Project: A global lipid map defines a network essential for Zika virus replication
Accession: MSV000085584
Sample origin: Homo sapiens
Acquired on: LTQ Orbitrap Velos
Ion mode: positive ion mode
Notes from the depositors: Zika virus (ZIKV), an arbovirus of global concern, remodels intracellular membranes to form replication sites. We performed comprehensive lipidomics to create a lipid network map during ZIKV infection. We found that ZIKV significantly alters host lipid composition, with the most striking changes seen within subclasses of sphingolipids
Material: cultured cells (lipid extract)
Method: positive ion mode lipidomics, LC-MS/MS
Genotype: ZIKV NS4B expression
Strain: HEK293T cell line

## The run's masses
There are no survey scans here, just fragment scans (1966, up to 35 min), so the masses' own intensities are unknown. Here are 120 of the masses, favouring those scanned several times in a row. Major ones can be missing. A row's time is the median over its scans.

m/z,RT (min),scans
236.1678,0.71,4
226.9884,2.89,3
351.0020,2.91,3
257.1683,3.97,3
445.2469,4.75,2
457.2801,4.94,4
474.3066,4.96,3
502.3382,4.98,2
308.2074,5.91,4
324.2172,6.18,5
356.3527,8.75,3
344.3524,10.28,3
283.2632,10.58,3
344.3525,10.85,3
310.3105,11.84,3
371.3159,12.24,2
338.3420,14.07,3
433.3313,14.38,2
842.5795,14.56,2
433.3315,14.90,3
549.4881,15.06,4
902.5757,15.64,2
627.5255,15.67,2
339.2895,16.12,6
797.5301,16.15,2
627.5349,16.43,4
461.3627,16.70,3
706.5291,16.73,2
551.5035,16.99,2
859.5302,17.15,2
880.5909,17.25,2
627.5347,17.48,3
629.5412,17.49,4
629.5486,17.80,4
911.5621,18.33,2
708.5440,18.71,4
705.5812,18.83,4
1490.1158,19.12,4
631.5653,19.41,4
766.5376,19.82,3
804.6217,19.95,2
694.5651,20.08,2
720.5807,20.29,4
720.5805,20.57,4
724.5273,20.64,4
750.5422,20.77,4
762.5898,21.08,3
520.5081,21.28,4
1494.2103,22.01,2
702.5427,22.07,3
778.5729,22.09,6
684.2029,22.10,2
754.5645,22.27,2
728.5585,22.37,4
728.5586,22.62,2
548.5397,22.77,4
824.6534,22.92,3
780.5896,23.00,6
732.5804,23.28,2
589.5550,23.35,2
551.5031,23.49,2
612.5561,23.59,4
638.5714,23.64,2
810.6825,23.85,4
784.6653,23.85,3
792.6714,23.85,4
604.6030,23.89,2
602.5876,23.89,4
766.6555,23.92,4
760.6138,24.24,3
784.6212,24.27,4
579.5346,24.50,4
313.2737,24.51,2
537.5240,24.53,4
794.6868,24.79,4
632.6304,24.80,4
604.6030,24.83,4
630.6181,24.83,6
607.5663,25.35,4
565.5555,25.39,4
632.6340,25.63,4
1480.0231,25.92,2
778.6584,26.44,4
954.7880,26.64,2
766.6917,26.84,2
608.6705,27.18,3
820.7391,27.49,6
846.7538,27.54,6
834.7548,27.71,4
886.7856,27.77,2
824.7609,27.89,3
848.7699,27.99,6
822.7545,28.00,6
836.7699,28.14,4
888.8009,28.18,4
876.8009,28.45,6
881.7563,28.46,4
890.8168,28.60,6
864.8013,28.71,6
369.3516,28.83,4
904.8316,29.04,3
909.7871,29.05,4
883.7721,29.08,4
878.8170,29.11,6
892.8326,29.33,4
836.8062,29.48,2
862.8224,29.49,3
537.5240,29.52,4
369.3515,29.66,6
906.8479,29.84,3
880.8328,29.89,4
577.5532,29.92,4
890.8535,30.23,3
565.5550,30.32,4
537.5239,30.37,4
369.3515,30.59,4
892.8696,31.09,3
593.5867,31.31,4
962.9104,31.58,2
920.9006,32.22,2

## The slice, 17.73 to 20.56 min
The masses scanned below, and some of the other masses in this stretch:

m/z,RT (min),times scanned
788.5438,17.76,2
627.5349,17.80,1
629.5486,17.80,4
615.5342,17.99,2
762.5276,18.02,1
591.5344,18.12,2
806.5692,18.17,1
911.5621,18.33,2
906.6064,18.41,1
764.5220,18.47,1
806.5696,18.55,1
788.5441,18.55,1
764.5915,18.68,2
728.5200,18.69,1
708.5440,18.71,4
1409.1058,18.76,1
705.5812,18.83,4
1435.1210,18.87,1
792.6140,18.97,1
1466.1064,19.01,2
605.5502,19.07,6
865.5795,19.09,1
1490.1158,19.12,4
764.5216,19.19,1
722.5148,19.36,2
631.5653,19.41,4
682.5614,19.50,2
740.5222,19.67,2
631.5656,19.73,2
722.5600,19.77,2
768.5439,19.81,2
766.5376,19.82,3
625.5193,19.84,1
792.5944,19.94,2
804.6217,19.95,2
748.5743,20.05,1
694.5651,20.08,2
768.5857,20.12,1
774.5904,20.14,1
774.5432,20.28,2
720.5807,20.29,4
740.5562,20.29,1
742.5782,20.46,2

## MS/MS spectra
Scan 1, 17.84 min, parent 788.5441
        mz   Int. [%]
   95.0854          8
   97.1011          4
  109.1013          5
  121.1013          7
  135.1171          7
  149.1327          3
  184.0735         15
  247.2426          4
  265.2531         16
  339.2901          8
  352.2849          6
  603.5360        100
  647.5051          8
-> Level 3: PS 36:2 | C42H78NO10P | [M+H]+.
Peak formulas, by exact mass:
95.0854 C7H11+
97.1011 C7H13+
109.1013 C8H13+
121.1013 C9H13+
135.1171 C10H15+
265.2531 C18H33O+
339.2901 C21H39O3+
352.2849 C21H38NO3+
603.5360 C39H71O4+

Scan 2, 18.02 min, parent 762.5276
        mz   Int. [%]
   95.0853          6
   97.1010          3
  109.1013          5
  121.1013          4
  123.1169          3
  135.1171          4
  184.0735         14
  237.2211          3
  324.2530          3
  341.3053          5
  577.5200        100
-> phosphatidylserine; PS 34:1; C40H76NO10P; [M+H]+.
Peak formulas, by exact mass:
95.0853 C7H11+
109.1013 C8H13+
135.1171 C10H15+
341.3053 C21H41O3+
577.5200 C37H69O4+

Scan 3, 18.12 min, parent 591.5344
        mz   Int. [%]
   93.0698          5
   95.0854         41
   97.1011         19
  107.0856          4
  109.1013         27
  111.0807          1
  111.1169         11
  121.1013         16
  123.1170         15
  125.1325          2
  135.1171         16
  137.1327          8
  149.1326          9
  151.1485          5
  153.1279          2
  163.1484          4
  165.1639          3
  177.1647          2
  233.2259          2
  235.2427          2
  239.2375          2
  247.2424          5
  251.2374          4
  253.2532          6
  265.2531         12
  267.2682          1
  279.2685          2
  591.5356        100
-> Composition C38H71O4+; not identified further. Likely class: Glycerolipids.
Peak formulas, by exact mass:
93.0698 C7H9+
95.0854 C7H11+
97.1011 C7H13+
107.0856 C8H11+
109.1013 C8H13+
111.1169 C8H15+
121.1013 C9H13+
123.1170 C9H15+
125.1325 C9H17+
135.1171 C10H15+
137.1327 C10H17+
149.1326 C11H17+
151.1485 C11H19+
153.1279 C10H17O+
163.1484 C12H19+
165.1639 C12H21+
235.2427 C17H31+
247.2424 C18H31+
251.2374 C17H31O+
253.2532 C17H33O+
265.2531 C18H33O+
279.2685 C19H35O+
591.5356 C38H71O4+ precursor

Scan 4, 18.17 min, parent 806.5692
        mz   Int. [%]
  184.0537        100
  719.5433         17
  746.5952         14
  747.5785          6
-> Best ion formula, uncertain: C46H81NO8P+.

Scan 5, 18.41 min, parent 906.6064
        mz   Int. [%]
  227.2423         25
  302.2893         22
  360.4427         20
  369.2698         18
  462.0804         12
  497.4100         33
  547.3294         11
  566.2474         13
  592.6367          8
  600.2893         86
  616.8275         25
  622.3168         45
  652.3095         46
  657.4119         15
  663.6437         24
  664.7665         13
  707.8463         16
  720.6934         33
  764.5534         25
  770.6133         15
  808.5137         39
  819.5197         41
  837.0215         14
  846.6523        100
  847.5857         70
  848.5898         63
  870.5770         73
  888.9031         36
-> Best ion formula, uncertain: C47H89NO13P+.

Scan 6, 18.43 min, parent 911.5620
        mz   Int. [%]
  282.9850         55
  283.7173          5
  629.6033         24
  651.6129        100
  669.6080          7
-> Best ion formula, uncertain: C47H85NaO13P+. This scan alone may not settle the call.

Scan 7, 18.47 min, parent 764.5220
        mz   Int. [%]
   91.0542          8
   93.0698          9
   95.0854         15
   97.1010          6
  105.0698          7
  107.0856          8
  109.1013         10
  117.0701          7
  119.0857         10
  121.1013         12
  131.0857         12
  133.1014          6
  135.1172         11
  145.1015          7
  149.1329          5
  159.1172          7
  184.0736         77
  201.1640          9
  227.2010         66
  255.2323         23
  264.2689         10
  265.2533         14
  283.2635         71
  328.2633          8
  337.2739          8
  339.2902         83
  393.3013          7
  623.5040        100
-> Best ion formula, uncertain: C43H75NO8P+. This scan alone may not settle the call.
Peak formulas, by exact mass:
91.0542 C7H7+
93.0698 C7H9+
95.0854 C7H11+
97.1010 C7H13+
105.0698 C8H9+
107.0856 C8H11+
109.1013 C8H13+
117.0701 C9H9+
119.0857 C9H11+
121.1013 C9H13+
131.0857 C10H11+
133.1014 C10H13+
135.1172 C10H15+
145.1015 C11H13+
149.1329 C11H17+
159.1172 C12H15+
184.0736 C5H15NO4P+
201.1640 C15H21+
227.2010 C14H27O2+
255.2323 C16H31O2+
264.2689 C18H34N+
265.2533 C18H33O+
283.2635 C18H35O2+
328.2633 C22H34NO+
337.2739 C21H37O3+
339.2902 C21H39O3+
393.3013 C24H41O4+
623.5040 C41H67O4+

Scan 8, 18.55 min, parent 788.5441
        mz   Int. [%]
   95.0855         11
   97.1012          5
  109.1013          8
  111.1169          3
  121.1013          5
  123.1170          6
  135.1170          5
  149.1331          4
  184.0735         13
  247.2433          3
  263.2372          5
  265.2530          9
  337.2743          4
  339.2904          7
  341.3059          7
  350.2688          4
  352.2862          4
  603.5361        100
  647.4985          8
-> Likely formula C42H78NO10P ([M+H]+, ion C42H79NO10P+). Likely class: Glycerophospholipids.
Peak formulas, by exact mass:
95.0855 C7H11+
97.1012 C7H13+
109.1013 C8H13+
121.1013 C9H13+
123.1170 C9H15+
135.1170 C10H15+
184.0735 C5H15NO4P+
263.2372 C18H31O+
265.2530 C18H33O+
337.2743 C21H37O3+
339.2904 C21H39O3+
341.3059 C21H41O3+
350.2688 C21H36NO3+
603.5361 C39H71O4+

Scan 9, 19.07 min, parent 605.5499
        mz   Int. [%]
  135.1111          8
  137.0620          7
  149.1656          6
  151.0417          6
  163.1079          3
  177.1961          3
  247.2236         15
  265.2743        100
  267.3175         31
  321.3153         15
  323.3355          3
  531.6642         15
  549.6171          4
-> Composition C39H73O4+; not identified further. This scan alone may not settle the call. Much of the strong signal is not assigned to this ion.

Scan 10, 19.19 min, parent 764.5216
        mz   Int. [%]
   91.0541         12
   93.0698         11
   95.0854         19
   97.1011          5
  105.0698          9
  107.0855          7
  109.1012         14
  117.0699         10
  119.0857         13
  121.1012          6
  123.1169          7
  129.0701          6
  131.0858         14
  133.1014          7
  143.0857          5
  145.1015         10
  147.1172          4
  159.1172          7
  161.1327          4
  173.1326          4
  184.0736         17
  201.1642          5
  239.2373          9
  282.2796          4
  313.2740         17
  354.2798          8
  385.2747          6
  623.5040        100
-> Composition C43H75NO8P+; not identified further. Likely class: Glycerophospholipids.
Peak formulas, by exact mass:
91.0541 C7H7+
93.0698 C7H9+
95.0854 C7H11+
97.1011 C7H13+
105.0698 C8H9+
107.0855 C8H11+
109.1012 C8H13+
117.0699 C9H9+
119.0857 C9H11+
121.1012 C9H13+
123.1169 C9H15+
129.0701 C10H9+
131.0858 C10H11+
133.1014 C10H13+
143.0857 C11H11+
145.1015 C11H13+
147.1172 C11H15+
159.1172 C12H15+
161.1327 C12H17+
184.0736 C5H15NO4P+
201.1642 C15H21+
239.2373 C16H31O+
313.2740 C19H37O3+
354.2798 C24H36NO+
385.2747 C25H37O3+
623.5040 C41H67O4+

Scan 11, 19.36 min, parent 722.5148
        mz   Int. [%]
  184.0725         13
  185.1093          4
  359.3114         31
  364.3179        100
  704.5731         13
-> Composition C41H73NO7P+; not identified further. This scan alone may not settle the call.

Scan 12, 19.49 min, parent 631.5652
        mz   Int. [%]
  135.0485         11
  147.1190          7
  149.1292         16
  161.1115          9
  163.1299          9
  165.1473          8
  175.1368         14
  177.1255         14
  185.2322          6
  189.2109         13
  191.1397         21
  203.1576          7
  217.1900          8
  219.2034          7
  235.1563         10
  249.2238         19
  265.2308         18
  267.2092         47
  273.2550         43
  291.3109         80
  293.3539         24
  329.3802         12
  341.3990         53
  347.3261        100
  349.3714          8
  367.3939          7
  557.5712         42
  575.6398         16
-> Composition C41H75O4+; not identified further. This scan alone may not settle the call. Much of the strong signal is not assigned to this ion.

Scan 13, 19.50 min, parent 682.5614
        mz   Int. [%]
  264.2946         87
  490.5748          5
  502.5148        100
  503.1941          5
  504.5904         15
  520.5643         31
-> Likely inorganic or metal-containing ion.

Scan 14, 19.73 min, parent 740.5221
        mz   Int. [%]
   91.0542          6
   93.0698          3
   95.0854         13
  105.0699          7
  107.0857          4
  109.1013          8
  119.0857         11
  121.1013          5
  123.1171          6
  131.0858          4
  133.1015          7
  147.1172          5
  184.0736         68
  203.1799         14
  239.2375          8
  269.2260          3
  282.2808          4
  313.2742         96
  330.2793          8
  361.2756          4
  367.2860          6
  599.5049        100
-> Composition C41H75NO8P+; not identified further. Likely class: Glycerophospholipids.
Peak formulas, by exact mass:
91.0542 C7H7+
95.0854 C7H11+
105.0699 C8H9+
107.0857 C8H11+
109.1013 C8H13+
119.0857 C9H11+
121.1013 C9H13+
123.1171 C9H15+
131.0858 C10H11+
133.1015 C10H13+
147.1172 C11H15+
184.0736 C5H15NO4P+
203.1799 C15H23+
239.2375 C16H31O+
313.2742 C19H37O3+
330.2793 C22H36NO+
361.2756 C23H37O3+
367.2860 C22H39O4+
599.5049 C39H67O4+

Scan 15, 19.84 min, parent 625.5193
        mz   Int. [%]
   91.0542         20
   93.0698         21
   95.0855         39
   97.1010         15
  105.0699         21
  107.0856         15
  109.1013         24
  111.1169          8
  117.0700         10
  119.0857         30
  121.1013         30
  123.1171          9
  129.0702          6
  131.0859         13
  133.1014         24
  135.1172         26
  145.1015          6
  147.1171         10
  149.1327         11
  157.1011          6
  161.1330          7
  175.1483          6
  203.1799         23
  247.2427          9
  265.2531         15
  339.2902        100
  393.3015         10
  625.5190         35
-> Composition C41H69O4+; not identified further. Likely class: Glycerolipids.
Peak formulas, by exact mass:
91.0542 C7H7+
93.0698 C7H9+
95.0855 C7H11+
97.1010 C7H13+
105.0699 C8H9+
107.0856 C8H11+
109.1013 C8H13+
111.1169 C8H15+
117.0700 C9H9+
119.0857 C9H11+
121.1013 C9H13+
123.1171 C9H15+
129.0702 C10H9+
131.0859 C10H11+
133.1014 C10H13+
135.1172 C10H15+
145.1015 C11H13+
147.1171 C11H15+
149.1327 C11H17+
157.1011 C12H13+
161.1330 C12H17+
175.1483 C13H19+
203.1799 C15H23+
247.2427 C18H31+
265.2531 C18H33O+
339.2902 C21H39O3+
393.3015 C24H41O4+
625.5190 C41H69O4+ precursor

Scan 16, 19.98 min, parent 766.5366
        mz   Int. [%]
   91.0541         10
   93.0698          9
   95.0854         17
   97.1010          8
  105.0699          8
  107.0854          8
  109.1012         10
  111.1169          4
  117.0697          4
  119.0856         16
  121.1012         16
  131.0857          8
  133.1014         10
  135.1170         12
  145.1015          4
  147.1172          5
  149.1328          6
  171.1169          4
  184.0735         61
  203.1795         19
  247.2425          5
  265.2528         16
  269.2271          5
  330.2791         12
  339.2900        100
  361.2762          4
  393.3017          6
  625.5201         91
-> Composition C43H77NO8P+; not identified further. Likely class: Glycerophospholipids.
Peak formulas, by exact mass:
91.0541 C7H7+
93.0698 C7H9+
95.0854 C7H11+
97.1010 C7H13+
105.0699 C8H9+
107.0854 C8H11+
109.1012 C8H13+
119.0856 C9H11+
121.1012 C9H13+
131.0857 C10H11+
133.1014 C10H13+
135.1170 C10H15+
147.1172 C11H15+
149.1328 C11H17+
184.0735 C5H15NO4P+
203.1795 C15H23+
247.2425 C18H31+
265.2528 C18H33O+
269.2271 C20H29+
330.2791 C22H36NO+
339.2900 C21H39O3+
393.3017 C24H41O4+
625.5201 C41H69O4+

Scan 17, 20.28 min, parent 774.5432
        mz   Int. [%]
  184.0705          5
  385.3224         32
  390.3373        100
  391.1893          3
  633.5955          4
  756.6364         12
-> Composition C45H77NO7P+; not identified further. Likely class: Glycerophospholipids. This scan alone may not settle the call.
Peak formulas, by exact mass:
390.3373 C25H44NO2+

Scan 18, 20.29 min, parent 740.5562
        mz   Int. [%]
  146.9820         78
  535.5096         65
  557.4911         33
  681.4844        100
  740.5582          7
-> Tentatively the lipid PC O-32:1 (C40H80NO7P, [M+Na]+).
Peak formulas, by exact mass:
146.9820 C2H5NaO4P+
535.5096 C35H67O3+
557.4911 C35H66NaO3+
681.4844 C37H71NaO7P+ (loss of C3H9N)
740.5582 C40H80NNaO7P+ precursor

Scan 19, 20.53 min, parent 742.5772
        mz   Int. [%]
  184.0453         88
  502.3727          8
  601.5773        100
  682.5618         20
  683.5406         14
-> Formula candidates: C42H81NO7P+ 0.21.

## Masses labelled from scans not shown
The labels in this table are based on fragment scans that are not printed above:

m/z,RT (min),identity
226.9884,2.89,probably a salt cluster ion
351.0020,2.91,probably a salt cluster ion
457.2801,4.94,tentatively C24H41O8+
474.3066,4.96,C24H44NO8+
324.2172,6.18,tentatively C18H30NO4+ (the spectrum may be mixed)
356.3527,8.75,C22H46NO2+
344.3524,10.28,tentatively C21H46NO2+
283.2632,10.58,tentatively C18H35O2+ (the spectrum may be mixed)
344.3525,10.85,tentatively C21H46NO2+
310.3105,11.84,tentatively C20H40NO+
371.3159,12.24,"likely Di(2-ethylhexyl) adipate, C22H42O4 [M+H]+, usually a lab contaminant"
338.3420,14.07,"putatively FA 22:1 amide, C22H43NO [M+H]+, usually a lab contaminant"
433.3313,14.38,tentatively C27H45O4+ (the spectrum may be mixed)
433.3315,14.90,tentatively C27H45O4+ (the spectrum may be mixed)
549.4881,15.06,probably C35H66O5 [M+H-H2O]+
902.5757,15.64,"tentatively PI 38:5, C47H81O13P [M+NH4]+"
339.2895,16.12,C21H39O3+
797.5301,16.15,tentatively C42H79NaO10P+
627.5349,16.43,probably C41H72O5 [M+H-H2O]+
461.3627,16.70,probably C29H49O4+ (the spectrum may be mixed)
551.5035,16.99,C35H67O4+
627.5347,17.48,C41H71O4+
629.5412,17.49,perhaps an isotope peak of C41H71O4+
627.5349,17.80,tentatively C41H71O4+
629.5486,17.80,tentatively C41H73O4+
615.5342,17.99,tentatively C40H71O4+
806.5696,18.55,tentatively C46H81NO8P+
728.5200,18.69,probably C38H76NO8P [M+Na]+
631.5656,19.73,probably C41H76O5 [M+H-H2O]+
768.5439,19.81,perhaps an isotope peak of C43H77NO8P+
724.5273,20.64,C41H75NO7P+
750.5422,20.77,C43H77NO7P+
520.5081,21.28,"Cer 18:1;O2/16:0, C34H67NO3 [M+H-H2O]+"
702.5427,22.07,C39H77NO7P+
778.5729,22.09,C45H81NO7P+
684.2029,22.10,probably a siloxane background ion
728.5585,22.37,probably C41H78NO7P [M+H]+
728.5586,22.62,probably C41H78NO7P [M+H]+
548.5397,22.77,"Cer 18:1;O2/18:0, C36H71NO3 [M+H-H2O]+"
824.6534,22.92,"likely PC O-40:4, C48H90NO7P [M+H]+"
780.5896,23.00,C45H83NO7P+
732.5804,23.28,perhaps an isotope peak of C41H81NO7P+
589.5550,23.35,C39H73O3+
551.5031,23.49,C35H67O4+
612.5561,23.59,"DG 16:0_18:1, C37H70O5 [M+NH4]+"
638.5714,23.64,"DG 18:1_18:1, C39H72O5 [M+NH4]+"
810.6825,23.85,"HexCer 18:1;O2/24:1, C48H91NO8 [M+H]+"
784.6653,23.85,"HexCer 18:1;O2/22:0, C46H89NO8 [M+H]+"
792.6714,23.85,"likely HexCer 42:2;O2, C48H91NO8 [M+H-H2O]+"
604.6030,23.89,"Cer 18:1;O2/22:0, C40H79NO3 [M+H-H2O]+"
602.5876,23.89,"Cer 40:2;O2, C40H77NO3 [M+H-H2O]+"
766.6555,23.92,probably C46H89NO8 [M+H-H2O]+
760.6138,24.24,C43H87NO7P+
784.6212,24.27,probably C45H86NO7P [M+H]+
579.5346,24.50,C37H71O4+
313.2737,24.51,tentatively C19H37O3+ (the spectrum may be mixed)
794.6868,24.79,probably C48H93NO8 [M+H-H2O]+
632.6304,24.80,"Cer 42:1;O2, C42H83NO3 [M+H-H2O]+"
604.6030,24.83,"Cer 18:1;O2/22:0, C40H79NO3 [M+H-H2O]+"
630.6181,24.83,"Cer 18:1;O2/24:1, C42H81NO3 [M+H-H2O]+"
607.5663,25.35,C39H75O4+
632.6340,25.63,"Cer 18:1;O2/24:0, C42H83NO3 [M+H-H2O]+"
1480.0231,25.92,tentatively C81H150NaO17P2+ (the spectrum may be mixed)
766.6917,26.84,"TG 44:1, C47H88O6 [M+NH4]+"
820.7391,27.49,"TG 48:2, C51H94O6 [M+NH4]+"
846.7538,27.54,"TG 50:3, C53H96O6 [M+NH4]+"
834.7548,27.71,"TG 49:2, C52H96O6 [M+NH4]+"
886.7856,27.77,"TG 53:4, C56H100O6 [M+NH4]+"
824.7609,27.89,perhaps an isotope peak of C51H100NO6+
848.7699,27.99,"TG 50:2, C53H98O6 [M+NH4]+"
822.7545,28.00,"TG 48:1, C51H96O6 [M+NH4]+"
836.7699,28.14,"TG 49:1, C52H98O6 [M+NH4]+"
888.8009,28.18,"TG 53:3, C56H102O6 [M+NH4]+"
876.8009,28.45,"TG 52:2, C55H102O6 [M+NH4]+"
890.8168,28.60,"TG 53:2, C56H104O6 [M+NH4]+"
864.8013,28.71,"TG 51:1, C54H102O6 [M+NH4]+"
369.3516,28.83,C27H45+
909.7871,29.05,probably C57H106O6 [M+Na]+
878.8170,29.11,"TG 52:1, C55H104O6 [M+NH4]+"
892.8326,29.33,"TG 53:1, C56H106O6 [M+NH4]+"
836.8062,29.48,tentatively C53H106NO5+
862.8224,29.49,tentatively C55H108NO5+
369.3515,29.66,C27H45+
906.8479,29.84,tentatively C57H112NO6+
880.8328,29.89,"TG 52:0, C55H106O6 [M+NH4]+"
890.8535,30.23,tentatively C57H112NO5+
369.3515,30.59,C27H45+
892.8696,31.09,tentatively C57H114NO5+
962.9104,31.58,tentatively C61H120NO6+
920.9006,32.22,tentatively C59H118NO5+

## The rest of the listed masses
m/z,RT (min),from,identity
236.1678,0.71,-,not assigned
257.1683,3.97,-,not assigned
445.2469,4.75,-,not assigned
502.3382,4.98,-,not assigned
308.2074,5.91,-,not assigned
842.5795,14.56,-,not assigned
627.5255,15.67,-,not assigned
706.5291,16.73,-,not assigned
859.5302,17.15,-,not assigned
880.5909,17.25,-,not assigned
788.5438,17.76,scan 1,"PS 36:2, C42H78NO10P [M+H]+"
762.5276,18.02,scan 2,"PS 34:1, C40H76NO10P [M+H]+"
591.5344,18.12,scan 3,C38H71O4+
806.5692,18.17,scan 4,tentatively C46H81NO8P+
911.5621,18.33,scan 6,tentatively C47H85NaO13P+
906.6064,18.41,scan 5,tentatively C47H89NO13P+
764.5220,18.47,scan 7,tentatively C43H75NO8P+
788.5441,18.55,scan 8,probably C42H78NO10P [M+H]+
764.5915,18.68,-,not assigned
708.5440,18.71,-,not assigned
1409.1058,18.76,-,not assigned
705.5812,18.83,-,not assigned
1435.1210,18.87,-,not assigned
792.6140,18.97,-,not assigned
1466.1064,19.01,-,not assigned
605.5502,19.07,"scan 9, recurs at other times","probably C39H73O4+ (the spectrum may be mixed) (perhaps background, or a peak's tail)"
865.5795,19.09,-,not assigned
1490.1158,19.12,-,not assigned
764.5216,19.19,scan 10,C43H75NO8P+
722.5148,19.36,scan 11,probably C41H73NO7P+
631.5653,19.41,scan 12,probably C41H75O4+ (the spectrum may be mixed)
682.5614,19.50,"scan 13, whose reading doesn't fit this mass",not assigned
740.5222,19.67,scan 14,C41H75NO8P+
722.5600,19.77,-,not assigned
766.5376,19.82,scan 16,C43H77NO8P+
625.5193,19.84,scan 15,C41H69O4+
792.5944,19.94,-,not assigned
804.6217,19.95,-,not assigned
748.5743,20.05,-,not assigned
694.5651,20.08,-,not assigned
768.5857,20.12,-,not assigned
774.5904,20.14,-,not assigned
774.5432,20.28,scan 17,probably C45H77NO7P+
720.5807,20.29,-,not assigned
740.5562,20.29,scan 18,"tentatively PC O-32:1, C40H80NO7P [M+Na]+"
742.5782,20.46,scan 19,not assigned
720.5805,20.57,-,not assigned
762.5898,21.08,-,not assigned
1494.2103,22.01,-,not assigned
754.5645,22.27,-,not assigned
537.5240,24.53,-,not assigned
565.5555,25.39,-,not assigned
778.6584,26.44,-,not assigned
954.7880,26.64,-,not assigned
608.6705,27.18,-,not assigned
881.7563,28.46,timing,probably [M+Na]+ of the molecule that gives 876.8009 (TG 52:2)
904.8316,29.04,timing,probably [M+NH4]+ of the molecule that gives 909.7871 (C57H106O6)
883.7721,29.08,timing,probably [M+Na]+ of the molecule that gives 878.8170 (TG 52:1)
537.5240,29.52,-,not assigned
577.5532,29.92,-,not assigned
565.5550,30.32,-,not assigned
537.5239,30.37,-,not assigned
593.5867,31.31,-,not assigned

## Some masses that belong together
- At 28.45 min, 2 masses probably come from one molecule, TG 52:2 (C55H102O6): 876.8009 [M+NH4]+ and 881.7563 [M+Na]+.
- At 29.05 min, 2 masses probably come from one molecule, C57H106O6: 909.7871 [M+Na]+ and 904.8316 [M+NH4]+.
- At 29.11 min, 2 masses probably come from one molecule, TG 52:1 (C55H104O6): 878.8170 [M+NH4]+ and 883.7721 [M+Na]+.